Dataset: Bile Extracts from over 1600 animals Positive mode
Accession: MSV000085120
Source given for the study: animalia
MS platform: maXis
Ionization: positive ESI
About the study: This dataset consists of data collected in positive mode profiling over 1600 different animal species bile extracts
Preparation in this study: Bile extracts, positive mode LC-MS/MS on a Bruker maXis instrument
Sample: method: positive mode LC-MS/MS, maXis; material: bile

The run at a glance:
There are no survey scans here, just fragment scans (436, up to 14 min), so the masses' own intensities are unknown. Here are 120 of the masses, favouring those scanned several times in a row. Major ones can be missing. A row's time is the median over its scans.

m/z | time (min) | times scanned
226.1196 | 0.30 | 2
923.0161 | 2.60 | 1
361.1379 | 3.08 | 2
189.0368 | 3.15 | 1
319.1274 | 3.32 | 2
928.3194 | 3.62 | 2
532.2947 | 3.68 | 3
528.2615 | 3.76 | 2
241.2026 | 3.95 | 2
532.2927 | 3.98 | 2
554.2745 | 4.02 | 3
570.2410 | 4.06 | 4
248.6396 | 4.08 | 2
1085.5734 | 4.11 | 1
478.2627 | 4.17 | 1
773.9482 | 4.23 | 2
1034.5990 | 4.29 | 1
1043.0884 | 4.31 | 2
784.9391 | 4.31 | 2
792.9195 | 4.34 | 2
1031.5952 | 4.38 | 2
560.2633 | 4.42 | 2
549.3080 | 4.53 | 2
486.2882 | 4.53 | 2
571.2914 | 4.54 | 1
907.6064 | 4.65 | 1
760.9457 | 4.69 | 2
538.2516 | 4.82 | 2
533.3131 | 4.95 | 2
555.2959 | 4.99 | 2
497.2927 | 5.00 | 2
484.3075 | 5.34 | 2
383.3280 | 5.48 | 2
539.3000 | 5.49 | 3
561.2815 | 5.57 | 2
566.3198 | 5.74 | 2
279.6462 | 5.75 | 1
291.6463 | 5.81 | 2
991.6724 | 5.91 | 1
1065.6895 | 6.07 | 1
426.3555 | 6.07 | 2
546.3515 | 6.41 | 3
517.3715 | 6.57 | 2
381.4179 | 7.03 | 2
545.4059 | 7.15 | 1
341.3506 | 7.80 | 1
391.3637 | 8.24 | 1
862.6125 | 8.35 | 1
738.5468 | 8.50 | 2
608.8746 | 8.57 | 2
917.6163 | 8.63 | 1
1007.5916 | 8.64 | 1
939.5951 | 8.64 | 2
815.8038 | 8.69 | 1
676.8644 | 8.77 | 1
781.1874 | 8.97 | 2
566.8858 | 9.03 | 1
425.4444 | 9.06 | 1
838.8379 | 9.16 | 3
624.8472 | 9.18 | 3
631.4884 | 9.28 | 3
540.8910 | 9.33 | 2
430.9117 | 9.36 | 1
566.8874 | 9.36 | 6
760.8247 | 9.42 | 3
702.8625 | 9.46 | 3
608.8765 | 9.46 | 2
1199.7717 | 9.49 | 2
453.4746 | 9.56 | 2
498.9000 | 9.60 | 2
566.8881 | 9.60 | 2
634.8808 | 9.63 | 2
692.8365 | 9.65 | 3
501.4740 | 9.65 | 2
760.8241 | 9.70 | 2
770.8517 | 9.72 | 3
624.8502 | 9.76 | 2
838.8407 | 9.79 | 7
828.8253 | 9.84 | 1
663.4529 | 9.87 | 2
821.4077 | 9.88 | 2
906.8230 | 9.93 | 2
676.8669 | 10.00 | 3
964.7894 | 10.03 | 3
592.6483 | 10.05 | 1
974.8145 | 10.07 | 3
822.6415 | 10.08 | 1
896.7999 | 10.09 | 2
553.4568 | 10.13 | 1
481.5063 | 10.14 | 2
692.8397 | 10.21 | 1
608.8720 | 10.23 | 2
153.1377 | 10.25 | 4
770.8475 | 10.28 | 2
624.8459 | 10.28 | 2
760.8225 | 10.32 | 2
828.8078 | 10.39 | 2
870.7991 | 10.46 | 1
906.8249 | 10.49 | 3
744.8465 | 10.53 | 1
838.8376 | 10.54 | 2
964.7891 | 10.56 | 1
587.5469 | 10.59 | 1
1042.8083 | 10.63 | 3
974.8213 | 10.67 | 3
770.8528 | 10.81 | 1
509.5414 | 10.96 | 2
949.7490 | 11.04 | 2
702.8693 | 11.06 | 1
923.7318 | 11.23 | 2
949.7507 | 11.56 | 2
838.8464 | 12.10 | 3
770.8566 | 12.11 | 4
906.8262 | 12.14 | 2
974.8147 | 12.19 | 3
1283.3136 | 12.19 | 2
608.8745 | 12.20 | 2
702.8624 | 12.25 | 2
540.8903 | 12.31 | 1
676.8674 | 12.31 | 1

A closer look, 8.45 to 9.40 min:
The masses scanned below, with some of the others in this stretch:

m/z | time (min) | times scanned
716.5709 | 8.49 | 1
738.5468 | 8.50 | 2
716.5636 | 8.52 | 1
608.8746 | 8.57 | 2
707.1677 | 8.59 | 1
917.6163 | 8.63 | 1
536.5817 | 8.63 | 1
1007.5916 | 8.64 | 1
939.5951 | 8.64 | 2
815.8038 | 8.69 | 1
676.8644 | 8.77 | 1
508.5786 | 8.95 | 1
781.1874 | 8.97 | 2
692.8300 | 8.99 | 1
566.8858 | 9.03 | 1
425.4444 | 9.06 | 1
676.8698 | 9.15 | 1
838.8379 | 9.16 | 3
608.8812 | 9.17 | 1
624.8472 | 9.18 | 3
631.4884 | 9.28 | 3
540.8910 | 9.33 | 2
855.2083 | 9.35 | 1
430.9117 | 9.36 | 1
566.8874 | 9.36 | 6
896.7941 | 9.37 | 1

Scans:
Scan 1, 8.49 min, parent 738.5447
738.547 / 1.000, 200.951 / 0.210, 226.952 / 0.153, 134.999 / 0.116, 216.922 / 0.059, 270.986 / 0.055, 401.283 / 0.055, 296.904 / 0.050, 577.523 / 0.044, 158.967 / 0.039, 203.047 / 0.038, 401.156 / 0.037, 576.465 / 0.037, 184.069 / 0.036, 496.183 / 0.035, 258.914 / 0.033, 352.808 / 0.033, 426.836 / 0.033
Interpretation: Ion formula probably C42H77NO7P+. This scan alone may not settle the call.

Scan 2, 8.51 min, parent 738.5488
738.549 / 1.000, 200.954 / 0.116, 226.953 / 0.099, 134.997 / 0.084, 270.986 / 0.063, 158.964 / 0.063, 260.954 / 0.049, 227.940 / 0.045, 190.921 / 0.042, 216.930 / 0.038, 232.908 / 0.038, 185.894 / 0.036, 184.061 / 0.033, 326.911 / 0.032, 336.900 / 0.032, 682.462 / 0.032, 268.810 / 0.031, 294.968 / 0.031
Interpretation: Ion formula probably C42H77NO7P+. This scan alone may not settle the call.

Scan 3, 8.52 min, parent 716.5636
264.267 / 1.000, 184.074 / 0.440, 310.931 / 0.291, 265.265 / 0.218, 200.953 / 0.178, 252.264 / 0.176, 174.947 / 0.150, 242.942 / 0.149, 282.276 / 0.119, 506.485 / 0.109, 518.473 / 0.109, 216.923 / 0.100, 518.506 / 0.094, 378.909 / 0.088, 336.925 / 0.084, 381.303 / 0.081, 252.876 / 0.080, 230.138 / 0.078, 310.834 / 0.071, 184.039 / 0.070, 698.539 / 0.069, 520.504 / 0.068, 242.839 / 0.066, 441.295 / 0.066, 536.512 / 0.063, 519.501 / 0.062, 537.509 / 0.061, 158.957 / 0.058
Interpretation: No formula scored well. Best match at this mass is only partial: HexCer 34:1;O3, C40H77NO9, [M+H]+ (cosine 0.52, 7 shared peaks).

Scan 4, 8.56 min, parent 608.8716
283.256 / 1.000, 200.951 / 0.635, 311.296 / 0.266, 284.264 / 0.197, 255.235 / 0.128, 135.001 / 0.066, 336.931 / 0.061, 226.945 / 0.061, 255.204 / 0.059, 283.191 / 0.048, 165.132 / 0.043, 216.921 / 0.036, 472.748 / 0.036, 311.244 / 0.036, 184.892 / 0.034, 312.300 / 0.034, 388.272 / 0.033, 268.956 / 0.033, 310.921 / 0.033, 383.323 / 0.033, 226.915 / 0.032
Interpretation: Likely inorganic or metal-containing ion. This scan alone may not settle the call.

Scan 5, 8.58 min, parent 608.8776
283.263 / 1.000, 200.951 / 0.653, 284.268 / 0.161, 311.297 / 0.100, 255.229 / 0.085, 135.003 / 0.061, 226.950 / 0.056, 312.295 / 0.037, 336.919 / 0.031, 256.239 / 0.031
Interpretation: Likely inorganic or metal-containing ion. This scan alone may not settle the call.

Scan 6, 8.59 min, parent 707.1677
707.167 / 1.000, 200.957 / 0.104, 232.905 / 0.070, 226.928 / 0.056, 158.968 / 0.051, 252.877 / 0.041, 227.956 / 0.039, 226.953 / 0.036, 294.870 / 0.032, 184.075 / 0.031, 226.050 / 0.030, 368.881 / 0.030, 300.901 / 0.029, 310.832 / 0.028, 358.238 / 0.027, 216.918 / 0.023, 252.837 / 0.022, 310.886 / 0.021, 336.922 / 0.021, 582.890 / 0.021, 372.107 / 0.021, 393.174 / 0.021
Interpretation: Likely siloxane background ion. This scan alone may not settle the call.

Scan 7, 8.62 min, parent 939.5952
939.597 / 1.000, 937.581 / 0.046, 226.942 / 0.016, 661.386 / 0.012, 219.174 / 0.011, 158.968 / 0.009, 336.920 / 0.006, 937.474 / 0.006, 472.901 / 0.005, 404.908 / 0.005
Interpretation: Ion formula probably C49H89NaO13P+. This scan alone may not settle the call.

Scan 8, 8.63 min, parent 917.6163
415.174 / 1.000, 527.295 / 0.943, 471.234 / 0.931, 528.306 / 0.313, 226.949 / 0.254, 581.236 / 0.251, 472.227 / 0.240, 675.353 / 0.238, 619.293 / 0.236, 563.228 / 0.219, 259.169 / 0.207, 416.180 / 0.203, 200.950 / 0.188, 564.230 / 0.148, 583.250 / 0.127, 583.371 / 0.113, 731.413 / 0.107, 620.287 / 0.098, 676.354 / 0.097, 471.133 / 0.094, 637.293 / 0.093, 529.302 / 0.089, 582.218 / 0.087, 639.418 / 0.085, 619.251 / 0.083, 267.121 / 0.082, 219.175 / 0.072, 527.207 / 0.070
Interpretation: Ion formula probably C56H85O10+.
Candidates for C56H84O10 [M+H]+, with the chance of each: CC(C)(C)c1cc(CCC(=O)OCC(CO)(COC(=O)CCc2cc(C(C)(C)C)c(O)c(C(C)(C)C)c2)COC(=O)CCc2cc(C(C)(C)C)c(O)c(C(C)(C)C)c2)cc(C(C)(C)C)c1O, p=41% | not listed, p=59%
Peak assignments: m/z 731.413 C44H59O9+ | m/z 675.353 C40H51O9+ | m/z 619.293 C36H43O9+ | m/z 583.250 C32H39O10+ | m/z 581.236 C32H37O10+ | m/z 563.228 C32H35O9+ | m/z 527.295 C31H43O7+ | m/z 415.174 C23H27O7+ | m/z 267.121 C14H19O5+ | m/z 259.169 C17H23O2+ | m/z 219.175 C15H23O+

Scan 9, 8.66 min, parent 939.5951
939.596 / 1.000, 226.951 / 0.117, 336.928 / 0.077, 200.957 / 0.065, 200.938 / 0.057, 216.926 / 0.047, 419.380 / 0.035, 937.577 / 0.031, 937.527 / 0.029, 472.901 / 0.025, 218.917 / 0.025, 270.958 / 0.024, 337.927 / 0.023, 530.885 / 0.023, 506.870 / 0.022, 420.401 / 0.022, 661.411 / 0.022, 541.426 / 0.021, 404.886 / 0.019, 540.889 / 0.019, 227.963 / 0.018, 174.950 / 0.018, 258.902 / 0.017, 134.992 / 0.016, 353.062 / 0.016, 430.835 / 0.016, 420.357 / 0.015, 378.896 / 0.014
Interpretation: Ion formula probably C49H89NaO13P+. This scan alone may not settle the call.

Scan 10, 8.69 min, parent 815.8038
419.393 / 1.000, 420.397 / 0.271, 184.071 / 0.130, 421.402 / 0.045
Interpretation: Ion formula probably C50H104N4NaO2+. Another ion of the same compound would help confirm this.
Peak assignments: m/z 419.393 C25H52N2NaO+

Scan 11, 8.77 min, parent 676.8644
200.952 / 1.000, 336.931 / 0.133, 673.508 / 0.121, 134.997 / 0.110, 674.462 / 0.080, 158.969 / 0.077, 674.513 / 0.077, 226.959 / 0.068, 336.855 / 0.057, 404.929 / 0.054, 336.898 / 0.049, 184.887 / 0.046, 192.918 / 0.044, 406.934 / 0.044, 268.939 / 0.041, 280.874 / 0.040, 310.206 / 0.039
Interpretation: Likely inorganic or metal-containing ion. This scan alone may not settle the call.

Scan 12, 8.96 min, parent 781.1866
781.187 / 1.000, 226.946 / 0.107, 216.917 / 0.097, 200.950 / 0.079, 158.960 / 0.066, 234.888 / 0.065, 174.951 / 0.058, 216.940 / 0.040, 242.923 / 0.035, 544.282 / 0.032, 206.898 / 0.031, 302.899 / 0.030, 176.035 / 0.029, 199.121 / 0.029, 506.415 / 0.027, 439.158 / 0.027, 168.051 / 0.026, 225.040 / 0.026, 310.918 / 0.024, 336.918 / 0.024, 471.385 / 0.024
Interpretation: Likely siloxane background ion. This scan alone may not settle the call.

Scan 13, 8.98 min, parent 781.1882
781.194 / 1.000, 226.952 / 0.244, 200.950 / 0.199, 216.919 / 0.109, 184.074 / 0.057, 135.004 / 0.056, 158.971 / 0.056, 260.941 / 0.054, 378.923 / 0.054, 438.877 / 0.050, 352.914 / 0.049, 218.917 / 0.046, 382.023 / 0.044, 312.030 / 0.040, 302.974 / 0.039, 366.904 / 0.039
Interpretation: Likely siloxane background ion. This scan alone may not settle the call.

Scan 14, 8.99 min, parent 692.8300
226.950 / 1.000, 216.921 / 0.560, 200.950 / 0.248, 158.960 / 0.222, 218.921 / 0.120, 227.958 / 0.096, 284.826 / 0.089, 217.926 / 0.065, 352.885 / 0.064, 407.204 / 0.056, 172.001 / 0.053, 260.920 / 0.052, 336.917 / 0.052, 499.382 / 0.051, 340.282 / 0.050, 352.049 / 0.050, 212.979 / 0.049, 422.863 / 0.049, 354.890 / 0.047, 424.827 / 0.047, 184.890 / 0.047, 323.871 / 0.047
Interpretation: Likely inorganic or metal-containing ion.

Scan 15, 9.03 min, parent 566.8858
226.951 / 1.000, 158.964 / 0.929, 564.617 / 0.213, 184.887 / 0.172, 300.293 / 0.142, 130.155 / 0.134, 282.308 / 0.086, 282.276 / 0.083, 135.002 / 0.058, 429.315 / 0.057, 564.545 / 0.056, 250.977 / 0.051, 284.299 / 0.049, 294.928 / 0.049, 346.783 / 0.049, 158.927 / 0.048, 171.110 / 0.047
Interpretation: Likely salt cluster ion.

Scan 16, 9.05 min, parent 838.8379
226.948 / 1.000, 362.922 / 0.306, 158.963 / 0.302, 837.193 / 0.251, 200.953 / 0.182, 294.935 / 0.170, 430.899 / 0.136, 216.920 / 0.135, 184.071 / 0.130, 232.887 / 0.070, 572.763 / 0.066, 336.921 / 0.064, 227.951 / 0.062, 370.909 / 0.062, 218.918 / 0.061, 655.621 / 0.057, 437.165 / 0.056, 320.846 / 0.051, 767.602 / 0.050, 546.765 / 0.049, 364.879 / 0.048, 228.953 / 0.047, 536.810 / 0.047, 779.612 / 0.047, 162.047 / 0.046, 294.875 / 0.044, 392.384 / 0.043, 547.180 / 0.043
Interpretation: Likely salt cluster ion. This scan alone may not settle the call.

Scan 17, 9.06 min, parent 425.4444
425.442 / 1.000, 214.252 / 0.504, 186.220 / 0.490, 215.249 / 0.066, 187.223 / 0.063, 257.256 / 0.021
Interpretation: [M+H]+ of C27H56N2O; probably 1-dodecyl-3-tetradecylurea, CCCCCCCCCCCCCCNC(=O)NCCCCCCCCCCCC or a near isomer. Class: Organic carbonic acids and derivatives.
Peak assignments: m/z 425.442 C27H57N2O+ precursor | m/z 257.256 C15H33N2O+ | m/z 215.249 C13H31N2+ | m/z 214.252 C14H32N+ | m/z 186.220 C12H28N+

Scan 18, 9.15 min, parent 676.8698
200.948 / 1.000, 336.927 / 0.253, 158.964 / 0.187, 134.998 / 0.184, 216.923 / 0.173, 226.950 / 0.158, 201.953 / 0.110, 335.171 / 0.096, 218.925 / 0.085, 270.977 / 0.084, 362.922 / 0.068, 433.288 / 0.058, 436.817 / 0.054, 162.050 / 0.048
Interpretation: Likely inorganic or metal-containing ion.

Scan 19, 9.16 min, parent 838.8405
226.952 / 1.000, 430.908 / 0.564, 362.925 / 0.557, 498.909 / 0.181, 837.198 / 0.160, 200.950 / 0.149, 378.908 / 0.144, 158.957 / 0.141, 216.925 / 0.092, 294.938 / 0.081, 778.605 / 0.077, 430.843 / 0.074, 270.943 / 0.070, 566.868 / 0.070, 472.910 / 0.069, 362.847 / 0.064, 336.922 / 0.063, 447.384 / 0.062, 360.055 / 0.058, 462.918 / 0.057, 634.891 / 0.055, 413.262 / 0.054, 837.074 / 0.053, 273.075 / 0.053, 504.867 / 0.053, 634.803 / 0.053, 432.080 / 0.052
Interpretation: Likely salt cluster ion. This scan alone may not settle the call.

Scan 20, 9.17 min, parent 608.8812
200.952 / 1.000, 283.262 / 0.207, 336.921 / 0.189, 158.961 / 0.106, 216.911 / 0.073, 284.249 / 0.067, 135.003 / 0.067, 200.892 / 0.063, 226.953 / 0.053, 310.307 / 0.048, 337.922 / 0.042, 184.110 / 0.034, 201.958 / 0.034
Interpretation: Likely inorganic or metal-containing ion.

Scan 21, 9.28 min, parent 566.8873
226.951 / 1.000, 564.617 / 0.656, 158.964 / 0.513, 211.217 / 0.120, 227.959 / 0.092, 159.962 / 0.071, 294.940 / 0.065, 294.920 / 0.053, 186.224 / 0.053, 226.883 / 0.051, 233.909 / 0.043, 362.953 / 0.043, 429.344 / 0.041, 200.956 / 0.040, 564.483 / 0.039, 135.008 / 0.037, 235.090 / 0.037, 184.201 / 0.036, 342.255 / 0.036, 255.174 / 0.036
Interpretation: Likely salt cluster ion.

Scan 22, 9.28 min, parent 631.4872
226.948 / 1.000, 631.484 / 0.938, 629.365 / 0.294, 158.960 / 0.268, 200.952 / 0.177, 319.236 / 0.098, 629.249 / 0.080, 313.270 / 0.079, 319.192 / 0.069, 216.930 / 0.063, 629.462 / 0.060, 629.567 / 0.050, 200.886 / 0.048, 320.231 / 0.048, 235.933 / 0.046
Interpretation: Ion formula C37H68NaO6+; adduct and structure open. This scan alone may not settle the call. Some main peaks are unassigned, so the spectrum may be mixed.

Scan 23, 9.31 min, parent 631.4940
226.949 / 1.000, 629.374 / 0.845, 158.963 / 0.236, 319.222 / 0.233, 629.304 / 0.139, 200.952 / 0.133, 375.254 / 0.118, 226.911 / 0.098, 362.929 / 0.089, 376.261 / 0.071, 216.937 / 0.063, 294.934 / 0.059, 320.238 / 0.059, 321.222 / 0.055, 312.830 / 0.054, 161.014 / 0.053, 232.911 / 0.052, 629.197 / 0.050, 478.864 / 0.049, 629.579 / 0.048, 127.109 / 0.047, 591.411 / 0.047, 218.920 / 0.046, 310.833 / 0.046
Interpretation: Ion formula C37H68NaO6+; adduct and structure open. This scan alone may not settle the call. Some main peaks are unassigned, so the spectrum may be mixed.

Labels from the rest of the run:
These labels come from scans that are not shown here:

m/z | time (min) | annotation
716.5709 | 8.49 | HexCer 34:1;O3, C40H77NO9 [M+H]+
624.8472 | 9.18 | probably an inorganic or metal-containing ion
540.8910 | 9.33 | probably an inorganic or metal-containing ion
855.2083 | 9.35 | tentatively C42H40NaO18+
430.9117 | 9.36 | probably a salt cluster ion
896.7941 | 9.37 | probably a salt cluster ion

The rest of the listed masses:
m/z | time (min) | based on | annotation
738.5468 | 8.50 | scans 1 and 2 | tentatively C42H77NO7P+
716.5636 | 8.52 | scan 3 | unassigned
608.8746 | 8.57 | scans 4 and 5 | probably an inorganic or metal-containing ion
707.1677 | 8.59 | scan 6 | probably a siloxane background ion
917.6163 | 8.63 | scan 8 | tentatively C56H85O10+
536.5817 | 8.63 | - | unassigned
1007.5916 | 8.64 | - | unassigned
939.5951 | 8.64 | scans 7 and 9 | tentatively C49H89NaO13P+
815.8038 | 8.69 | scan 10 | tentatively C50H104N4NaO2+
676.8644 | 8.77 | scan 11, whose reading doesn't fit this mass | unassigned
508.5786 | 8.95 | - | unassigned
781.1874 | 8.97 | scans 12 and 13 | probably a siloxane background ion
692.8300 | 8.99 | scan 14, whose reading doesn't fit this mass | unassigned
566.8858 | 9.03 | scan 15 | probably a salt cluster ion
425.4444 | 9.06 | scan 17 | likely 1-dodecyl-3-tetradecylurea or an isomer, C27H56N2O [M+H]+, usually a lab contaminant
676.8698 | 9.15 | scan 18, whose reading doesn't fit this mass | unassigned
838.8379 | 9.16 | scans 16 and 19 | probably a salt cluster ion
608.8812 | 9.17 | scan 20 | probably an inorganic or metal-containing ion
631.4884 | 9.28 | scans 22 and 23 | probably C37H68NaO6+ (the spectrum may be mixed)
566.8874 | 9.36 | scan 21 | probably a salt cluster ion